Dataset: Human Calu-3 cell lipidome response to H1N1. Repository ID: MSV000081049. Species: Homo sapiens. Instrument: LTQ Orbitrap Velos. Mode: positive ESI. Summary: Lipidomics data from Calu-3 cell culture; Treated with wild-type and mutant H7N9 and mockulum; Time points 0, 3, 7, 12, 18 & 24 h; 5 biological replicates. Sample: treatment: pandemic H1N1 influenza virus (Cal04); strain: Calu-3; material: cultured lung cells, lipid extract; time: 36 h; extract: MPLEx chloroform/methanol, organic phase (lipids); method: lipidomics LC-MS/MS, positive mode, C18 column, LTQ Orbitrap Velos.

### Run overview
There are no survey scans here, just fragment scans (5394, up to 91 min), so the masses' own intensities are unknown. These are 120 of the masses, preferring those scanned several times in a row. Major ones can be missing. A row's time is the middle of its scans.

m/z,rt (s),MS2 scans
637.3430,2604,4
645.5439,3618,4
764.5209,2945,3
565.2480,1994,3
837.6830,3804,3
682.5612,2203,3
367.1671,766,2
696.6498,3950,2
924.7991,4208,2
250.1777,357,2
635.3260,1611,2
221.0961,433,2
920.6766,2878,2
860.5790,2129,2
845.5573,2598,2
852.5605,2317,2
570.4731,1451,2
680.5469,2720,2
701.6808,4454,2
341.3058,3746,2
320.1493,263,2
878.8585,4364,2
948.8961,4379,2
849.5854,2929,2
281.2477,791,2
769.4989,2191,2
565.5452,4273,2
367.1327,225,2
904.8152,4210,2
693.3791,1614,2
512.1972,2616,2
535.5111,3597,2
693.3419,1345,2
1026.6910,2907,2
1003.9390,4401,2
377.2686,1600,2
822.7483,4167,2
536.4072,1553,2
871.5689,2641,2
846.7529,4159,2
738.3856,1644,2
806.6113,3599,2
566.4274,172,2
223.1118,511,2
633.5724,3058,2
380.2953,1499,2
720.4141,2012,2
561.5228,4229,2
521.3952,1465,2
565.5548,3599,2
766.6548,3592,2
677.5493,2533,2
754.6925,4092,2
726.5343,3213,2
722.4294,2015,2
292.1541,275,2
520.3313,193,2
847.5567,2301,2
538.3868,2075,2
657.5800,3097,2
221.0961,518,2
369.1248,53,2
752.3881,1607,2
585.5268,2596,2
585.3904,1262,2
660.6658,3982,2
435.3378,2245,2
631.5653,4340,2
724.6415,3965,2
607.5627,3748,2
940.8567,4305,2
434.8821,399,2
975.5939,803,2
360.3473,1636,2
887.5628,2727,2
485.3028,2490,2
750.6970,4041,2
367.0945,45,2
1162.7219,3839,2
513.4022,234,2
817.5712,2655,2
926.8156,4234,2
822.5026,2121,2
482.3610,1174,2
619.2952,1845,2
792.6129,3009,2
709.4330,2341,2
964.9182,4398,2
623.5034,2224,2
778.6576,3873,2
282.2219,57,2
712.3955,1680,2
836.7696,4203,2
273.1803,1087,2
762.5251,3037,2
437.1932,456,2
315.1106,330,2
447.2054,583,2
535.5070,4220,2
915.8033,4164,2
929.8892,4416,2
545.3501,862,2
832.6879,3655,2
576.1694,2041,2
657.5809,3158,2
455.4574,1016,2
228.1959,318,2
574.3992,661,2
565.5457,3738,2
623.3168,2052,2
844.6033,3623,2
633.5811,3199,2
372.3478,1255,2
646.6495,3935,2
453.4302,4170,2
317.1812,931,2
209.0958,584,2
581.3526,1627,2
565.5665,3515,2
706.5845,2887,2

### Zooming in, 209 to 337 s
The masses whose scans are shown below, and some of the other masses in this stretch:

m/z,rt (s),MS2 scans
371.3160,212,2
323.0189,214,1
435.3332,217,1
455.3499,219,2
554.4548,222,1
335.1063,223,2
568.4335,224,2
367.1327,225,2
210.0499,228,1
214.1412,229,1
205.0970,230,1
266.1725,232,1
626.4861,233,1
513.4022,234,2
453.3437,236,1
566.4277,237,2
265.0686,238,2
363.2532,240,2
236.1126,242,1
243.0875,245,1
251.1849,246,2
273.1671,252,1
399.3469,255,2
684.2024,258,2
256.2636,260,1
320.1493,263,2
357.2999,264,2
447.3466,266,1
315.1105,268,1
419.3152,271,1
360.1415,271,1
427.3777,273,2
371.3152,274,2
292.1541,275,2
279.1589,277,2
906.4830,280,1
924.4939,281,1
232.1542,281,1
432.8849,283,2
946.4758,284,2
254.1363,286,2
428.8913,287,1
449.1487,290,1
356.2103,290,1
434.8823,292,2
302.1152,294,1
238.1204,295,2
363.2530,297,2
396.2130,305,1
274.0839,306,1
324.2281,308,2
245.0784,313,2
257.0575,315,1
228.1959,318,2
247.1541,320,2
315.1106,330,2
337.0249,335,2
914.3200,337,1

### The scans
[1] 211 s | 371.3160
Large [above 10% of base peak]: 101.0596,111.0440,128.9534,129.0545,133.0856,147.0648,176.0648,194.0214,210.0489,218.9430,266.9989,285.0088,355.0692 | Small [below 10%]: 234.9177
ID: Composition C22H43O4+; not identified further. Much of the strong signal is not assigned to this ion.

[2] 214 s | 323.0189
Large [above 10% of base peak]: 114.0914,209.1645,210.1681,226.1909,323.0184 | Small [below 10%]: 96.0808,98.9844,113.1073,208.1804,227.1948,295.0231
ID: Fragments with one fitting formula: 114.0914 C6H12NO+, 113.1073 C6H13N2+.

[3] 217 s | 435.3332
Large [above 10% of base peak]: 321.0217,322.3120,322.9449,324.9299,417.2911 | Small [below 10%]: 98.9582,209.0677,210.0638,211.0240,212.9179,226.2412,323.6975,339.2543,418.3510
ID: Ion formula probably C24H43N4O3+. Another ion of the same compound would help confirm this.

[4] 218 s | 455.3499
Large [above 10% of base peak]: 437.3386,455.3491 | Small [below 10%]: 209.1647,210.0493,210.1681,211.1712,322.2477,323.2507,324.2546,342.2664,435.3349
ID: Ranked ion formulas (unconfirmed): C25H47N2O5+, score 0.26. Losses from the precursor: H2O to 437.3386.

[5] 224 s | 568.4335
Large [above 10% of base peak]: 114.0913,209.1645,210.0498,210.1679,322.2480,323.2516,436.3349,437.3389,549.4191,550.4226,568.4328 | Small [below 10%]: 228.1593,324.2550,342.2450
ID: Losses from the precursor: H2O to 550.4226. Fragments with one fitting formula: 114.0913 C6H12NO+.

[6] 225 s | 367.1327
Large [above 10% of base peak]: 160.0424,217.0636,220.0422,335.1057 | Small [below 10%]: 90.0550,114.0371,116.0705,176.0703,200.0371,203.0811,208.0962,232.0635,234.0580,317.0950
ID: [M+H]+ of C17H22N2O5S, probably COC(=O)C(NC(=O)Cc1ccccc1)C1NC(C(=O)O)C(C)(C)S1. (p = 0.72). Class: Carboxylic acids and derivatives.
Candidates for C17H22N2O5S [M+H]+, with the chance of each:
  COC(=O)C(NC(=O)Cc1ccccc1)C1NC(C(=O)O)C(C)(C)S1 0.72
  other 0.28
Annotated peaks:
  90.0550 C3H8NO2+
  114.0371 C5H8NS+
  116.0705 C5H10NO2+
  160.0424 C6H10NO2S+
  176.0703 C10H10NO2+
  200.0371 C8H10NO3S+
  203.0811 C11H11N2O2+
  208.0962 C11H14NO3+
  220.0422 C11H10NO2S+
  232.0635 C9H14NO4S+
  234.0580 C12H12NO2S+
  317.0950 C16H17N2O3S+
  335.1057 C16H19N2O4S+

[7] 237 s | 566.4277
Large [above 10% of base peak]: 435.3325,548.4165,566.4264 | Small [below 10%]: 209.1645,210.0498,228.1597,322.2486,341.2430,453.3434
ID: Tentatively O=C1CCCCCNC(=O)CCCCCNC(=O)CCCCCNC(=O)CCCCCNC(=O)CCCCCN1 (C30H55N5O5, [M+H]+). (p = 0.53).
Candidates for C30H55N5O5 [M+H]+, with the chance of each:
  O=C1CCCCCNC(=O)CCCCCNC(=O)CCCCCNC(=O)CCCCCNC(=O)CCCCCN1 0.53
  other 0.47
Annotated peaks:
  209.1645 C12H21N2O+
  322.2486 C18H32N3O2+
  435.3325 C24H43N4O3+
  453.3434 C24H45N4O4+
  548.4165 C30H54N5O4+
  566.4264 C30H56N5O5+ precursor

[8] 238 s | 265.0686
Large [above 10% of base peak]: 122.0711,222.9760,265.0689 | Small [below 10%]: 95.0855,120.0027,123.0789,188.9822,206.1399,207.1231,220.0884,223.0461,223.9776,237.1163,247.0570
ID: Losses from the precursor: H2O to 247.0570. Fragments with one fitting formula: 122.0711 C6H8N3+, 95.0855 C7H11+.

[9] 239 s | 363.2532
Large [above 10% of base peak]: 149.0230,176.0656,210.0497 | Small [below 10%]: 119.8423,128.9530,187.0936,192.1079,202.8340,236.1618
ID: Ion formula probably C22H35O4+. Much of the strong signal is not assigned to this ion.

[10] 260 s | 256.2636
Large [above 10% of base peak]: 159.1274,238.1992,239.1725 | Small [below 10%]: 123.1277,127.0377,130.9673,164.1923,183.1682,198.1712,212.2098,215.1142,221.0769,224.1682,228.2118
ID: Ion formula probably C16H34NO+. Much of the strong signal is not assigned to this ion.

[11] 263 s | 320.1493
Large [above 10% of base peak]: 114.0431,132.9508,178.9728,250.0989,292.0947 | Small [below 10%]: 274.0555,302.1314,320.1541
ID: Composition C17H22NO5+; not identified further. A better scan would help confirm this. Much of the strong signal is not assigned to this ion.

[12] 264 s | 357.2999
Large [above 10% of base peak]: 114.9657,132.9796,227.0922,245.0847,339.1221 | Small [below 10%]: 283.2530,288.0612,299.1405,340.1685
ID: Ion formula probably C21H41O4+. A better scan would help confirm this. Much of the strong signal is not assigned to this ion.

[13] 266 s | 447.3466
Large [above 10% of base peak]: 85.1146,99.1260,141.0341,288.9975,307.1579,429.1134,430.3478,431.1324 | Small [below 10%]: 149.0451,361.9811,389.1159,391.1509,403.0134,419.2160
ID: Ion formula probably C28H47O4+. Much of the strong signal is not assigned to this ion.

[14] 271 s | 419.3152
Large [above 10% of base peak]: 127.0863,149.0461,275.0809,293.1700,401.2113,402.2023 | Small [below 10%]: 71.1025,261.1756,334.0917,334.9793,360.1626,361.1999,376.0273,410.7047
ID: Ion formula probably C26H43O4+. A better scan would help confirm this. Much of the strong signal is not assigned to this ion.

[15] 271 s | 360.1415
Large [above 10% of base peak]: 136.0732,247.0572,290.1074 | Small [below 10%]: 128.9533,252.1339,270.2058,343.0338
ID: Ion C17H23NNaO6+, likely [M+Na]+ of C17H23NO6; structure open. (p = 0.75).
Candidates for C17H23NO6 [M+Na]+, with the chance of each:
  COc1cc(C=CC(=O)O)cc(OC)c1OC(=O)CCCCCN (in silico) 0.16
  other 0.84
Annotated peaks:
  136.0732 C6H11NNaO+
  247.0572 C11H12NaO5+

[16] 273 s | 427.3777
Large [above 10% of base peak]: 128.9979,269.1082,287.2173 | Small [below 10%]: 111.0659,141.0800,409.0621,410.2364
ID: Composition C26H51O4+; not identified further. A better scan would help confirm this. Much of the strong signal is not assigned to this ion.

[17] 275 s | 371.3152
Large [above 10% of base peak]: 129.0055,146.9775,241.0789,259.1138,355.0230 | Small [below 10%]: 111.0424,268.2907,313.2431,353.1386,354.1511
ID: Composition C22H43O4+; not identified further. A better scan would help confirm this. Much of the strong signal is not assigned to this ion.

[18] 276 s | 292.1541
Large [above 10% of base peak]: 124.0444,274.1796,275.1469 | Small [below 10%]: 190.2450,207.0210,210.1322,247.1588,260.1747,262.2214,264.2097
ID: Ion formula probably C16H22NO4+. Much of the strong signal is not assigned to this ion.

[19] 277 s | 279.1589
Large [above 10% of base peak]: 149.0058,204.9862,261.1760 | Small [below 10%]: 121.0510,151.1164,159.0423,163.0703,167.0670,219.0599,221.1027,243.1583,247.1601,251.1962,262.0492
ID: Composition C16H23O4+; not identified further. A better scan would help confirm this. Much of the strong signal is not assigned to this ion.

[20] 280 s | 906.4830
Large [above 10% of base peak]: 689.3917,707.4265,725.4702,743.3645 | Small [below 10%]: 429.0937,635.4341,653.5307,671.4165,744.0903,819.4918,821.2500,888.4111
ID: Tentatively Amphotericin B, CC1C=CC=CC=CC=CC=CC=CC=CC(OC2OC(C)C(O)C(N)C2O)CC2OC(O)(CC(O)CC(O)C(O)CCC(O)CC(O)CC(=O)OC(C)C(C)C1O)CC(O)C2C(=O)O (C47H73NO17, [M+H-H2O]+). A better scan would help confirm this. (p = 0.52).
Candidates for C47H73NO17 [M+H-H2O]+, with the chance of each:
  Amphotericin B, CC1C=CC=CC=CC=CC=CC=CC=CC(OC2OC(C)C(O)C(N)C2O)CC2OC(O)(CC(O)CC(O)C(O)CCC(O)CC(O)CC(=O)OC(C)C(C)C1O)CC(O)C2C(=O)O 0.52
  CC1C=CC=CC=CC=CC=CC=CC=CC(OC2OC(C)C(O)C(N)C2O)CC2OC(O)(CC(O)C(O)CCC(O)CC(O)CC(O)CC(=O)OC(C)C(C)C1O)CC(O)C2C(=O)O 0.03
  other 0.45
Annotated peaks:
  671.4165 C39H59O9+
  707.4265 C46H59O6+
  743.3645 C40H55O13+

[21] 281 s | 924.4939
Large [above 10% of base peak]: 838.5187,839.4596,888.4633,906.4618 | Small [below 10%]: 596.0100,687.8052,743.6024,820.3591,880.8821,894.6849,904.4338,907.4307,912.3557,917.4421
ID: Ion formula probably C47H74NO17+. (p = 0.68).
Annotated peaks:
  906.4618 C47H70O17+•

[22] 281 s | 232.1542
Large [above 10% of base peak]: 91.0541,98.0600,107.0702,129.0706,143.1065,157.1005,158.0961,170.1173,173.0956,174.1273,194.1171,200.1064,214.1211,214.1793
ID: Composition C11H22NO4+; not identified further. A better scan would help confirm this. (p = 0.92).
Annotated peaks:
  91.0541 C7H7+
  98.0600 C5H8NO+
  107.0702 C4H11O3+
  129.0706 C10H9+
  143.1065 C8H15O2+
  170.1173 C9H16NO2+

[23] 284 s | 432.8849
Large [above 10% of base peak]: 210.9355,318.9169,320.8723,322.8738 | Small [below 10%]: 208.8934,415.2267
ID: Likely inorganic or metal-containing ion. A better scan would help confirm this. (p = 0.78)

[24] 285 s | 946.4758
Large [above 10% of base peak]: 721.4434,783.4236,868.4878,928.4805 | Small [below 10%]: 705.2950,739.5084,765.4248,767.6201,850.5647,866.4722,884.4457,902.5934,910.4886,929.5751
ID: Composition C47H73NNaO17+; not identified further. A better scan would help confirm this.

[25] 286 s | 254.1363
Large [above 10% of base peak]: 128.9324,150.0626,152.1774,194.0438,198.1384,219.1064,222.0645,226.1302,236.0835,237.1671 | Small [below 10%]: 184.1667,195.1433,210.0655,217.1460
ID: Ion formula probably C11H21NNaO4+. Another ion of the same compound would help confirm this. Much of the strong signal is not assigned to this ion.

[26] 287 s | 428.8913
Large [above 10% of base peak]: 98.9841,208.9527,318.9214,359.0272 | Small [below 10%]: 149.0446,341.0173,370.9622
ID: Likely Tris(1,3-dichloro-2-propyl) phosphate, O=P(OC(CCl)CCl)(OC(CCl)CCl)OC(CCl)CCl or a close isomer (C9H15Cl6O4P, [M+H]+). (p = 0.77). Class: Organic phosphoric acids and derivatives.
Candidates for C9H15Cl6O4P [M+H]+, with the chance of each:
  Tris(1,3-dichloro-2-propyl) phosphate, O=P(OC(CCl)CCl)(OC(CCl)CCl)OC(CCl)CCl 0.40
  other 0.60
Annotated peaks:
  208.9527 C3H8Cl2O4P+

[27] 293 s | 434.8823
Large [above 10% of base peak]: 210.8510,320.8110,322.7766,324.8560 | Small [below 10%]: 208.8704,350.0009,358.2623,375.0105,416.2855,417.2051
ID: Likely inorganic or metal-containing ion. A better scan would help confirm this. (p = 0.78)

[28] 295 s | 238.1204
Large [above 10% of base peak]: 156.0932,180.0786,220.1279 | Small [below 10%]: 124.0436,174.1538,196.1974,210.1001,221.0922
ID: Ranked ion formulas (unconfirmed): C9H21NO4P+, score 0.52.

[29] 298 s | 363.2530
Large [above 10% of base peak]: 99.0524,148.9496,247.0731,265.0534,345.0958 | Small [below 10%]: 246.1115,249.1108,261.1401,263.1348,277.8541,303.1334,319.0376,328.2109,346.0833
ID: Ion formula probably C22H35O4+. A better scan would help confirm this. Much of the strong signal is not assigned to this ion.

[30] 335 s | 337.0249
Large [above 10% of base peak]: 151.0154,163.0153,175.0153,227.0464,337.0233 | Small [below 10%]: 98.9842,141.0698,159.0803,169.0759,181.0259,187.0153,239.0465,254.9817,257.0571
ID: Likely calcium adduct ion: CaC13H13O8+. (p = 0.56)

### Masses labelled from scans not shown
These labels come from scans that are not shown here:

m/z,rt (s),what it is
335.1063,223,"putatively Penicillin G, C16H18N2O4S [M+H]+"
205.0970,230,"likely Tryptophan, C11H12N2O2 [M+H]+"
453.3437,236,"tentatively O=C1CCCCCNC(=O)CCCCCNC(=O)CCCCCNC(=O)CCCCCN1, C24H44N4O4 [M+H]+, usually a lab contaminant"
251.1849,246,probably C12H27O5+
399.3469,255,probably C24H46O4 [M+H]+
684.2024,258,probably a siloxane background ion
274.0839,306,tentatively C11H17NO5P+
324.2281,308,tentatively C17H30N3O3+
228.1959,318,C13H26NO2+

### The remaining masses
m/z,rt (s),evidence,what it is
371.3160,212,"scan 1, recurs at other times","probably C22H43O4+ (the spectrum may be mixed) (perhaps background, or a peak's tail)"
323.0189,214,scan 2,not assigned
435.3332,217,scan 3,tentatively C24H43N4O3+
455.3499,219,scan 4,not assigned
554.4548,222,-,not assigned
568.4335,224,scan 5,not assigned
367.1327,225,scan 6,"likely COC(=O)C(NC(=O)Cc1ccccc1)C1NC(C(=O)O)C(C)(C)S1, C17H22N2O5S [M+H]+"
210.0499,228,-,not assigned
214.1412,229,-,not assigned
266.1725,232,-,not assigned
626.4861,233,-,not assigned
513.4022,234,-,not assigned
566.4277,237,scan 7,"tentatively O=C1CCCCCNC(=O)CCCCCNC(=O)CCCCCNC(=O)CCCCCNC(=O)CCCCCN1, C30H55N5O5 [M+H]+, usually a lab contaminant"
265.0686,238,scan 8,not assigned
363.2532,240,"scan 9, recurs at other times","tentatively C22H35O4+ (the spectrum may be mixed) (perhaps background, or a peak's tail)"
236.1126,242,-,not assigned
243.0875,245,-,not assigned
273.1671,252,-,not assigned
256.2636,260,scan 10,tentatively C16H34NO+ (the spectrum may be mixed)
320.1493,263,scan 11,probably C17H22NO5+ (the spectrum may be mixed)
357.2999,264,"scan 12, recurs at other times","tentatively C21H41O4+ (the spectrum may be mixed) (perhaps background, or a peak's tail)"
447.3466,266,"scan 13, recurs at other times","tentatively C28H47O4+ (the spectrum may be mixed) (perhaps background, or a peak's tail)"
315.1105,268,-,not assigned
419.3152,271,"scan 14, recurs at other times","tentatively C26H43O4+ (the spectrum may be mixed) (perhaps background, or a peak's tail)"
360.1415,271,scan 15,probably C17H23NO6 [M+Na]+
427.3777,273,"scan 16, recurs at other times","probably C26H51O4+ (the spectrum may be mixed) (perhaps background, or a peak's tail)"
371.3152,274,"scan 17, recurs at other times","probably C22H43O4+ (the spectrum may be mixed) (perhaps background, or a peak's tail)"
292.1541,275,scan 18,tentatively C16H22NO4+ (the spectrum may be mixed)
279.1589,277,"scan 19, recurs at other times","probably C16H23O4+ (the spectrum may be mixed) (perhaps background, or a peak's tail)"
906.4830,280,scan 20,"tentatively Amphotericin B, C47H73NO17 [M+H-H2O]+"
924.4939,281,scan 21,tentatively C47H74NO17+
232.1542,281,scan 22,probably C11H22NO4+
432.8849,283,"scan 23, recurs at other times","probably an inorganic or metal-containing ion (perhaps background, or a peak's tail)"
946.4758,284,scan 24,probably C47H73NNaO17+
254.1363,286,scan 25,tentatively C11H21NNaO4+ (the spectrum may be mixed)
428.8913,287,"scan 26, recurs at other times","likely Tris(1,3-dichloro-2-propyl) phosphate or an isomer, C9H15Cl6O4P [M+H]+, usually a lab contaminant (perhaps background, or a peak's tail)"
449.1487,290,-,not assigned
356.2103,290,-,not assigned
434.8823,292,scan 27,probably an inorganic or metal-containing ion
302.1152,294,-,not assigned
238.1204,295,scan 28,not assigned
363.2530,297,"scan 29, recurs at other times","tentatively C22H35O4+ (the spectrum may be mixed) (perhaps background, or a peak's tail)"
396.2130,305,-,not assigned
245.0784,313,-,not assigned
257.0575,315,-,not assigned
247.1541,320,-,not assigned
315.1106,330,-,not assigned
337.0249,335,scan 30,probably a calcium adduct ion
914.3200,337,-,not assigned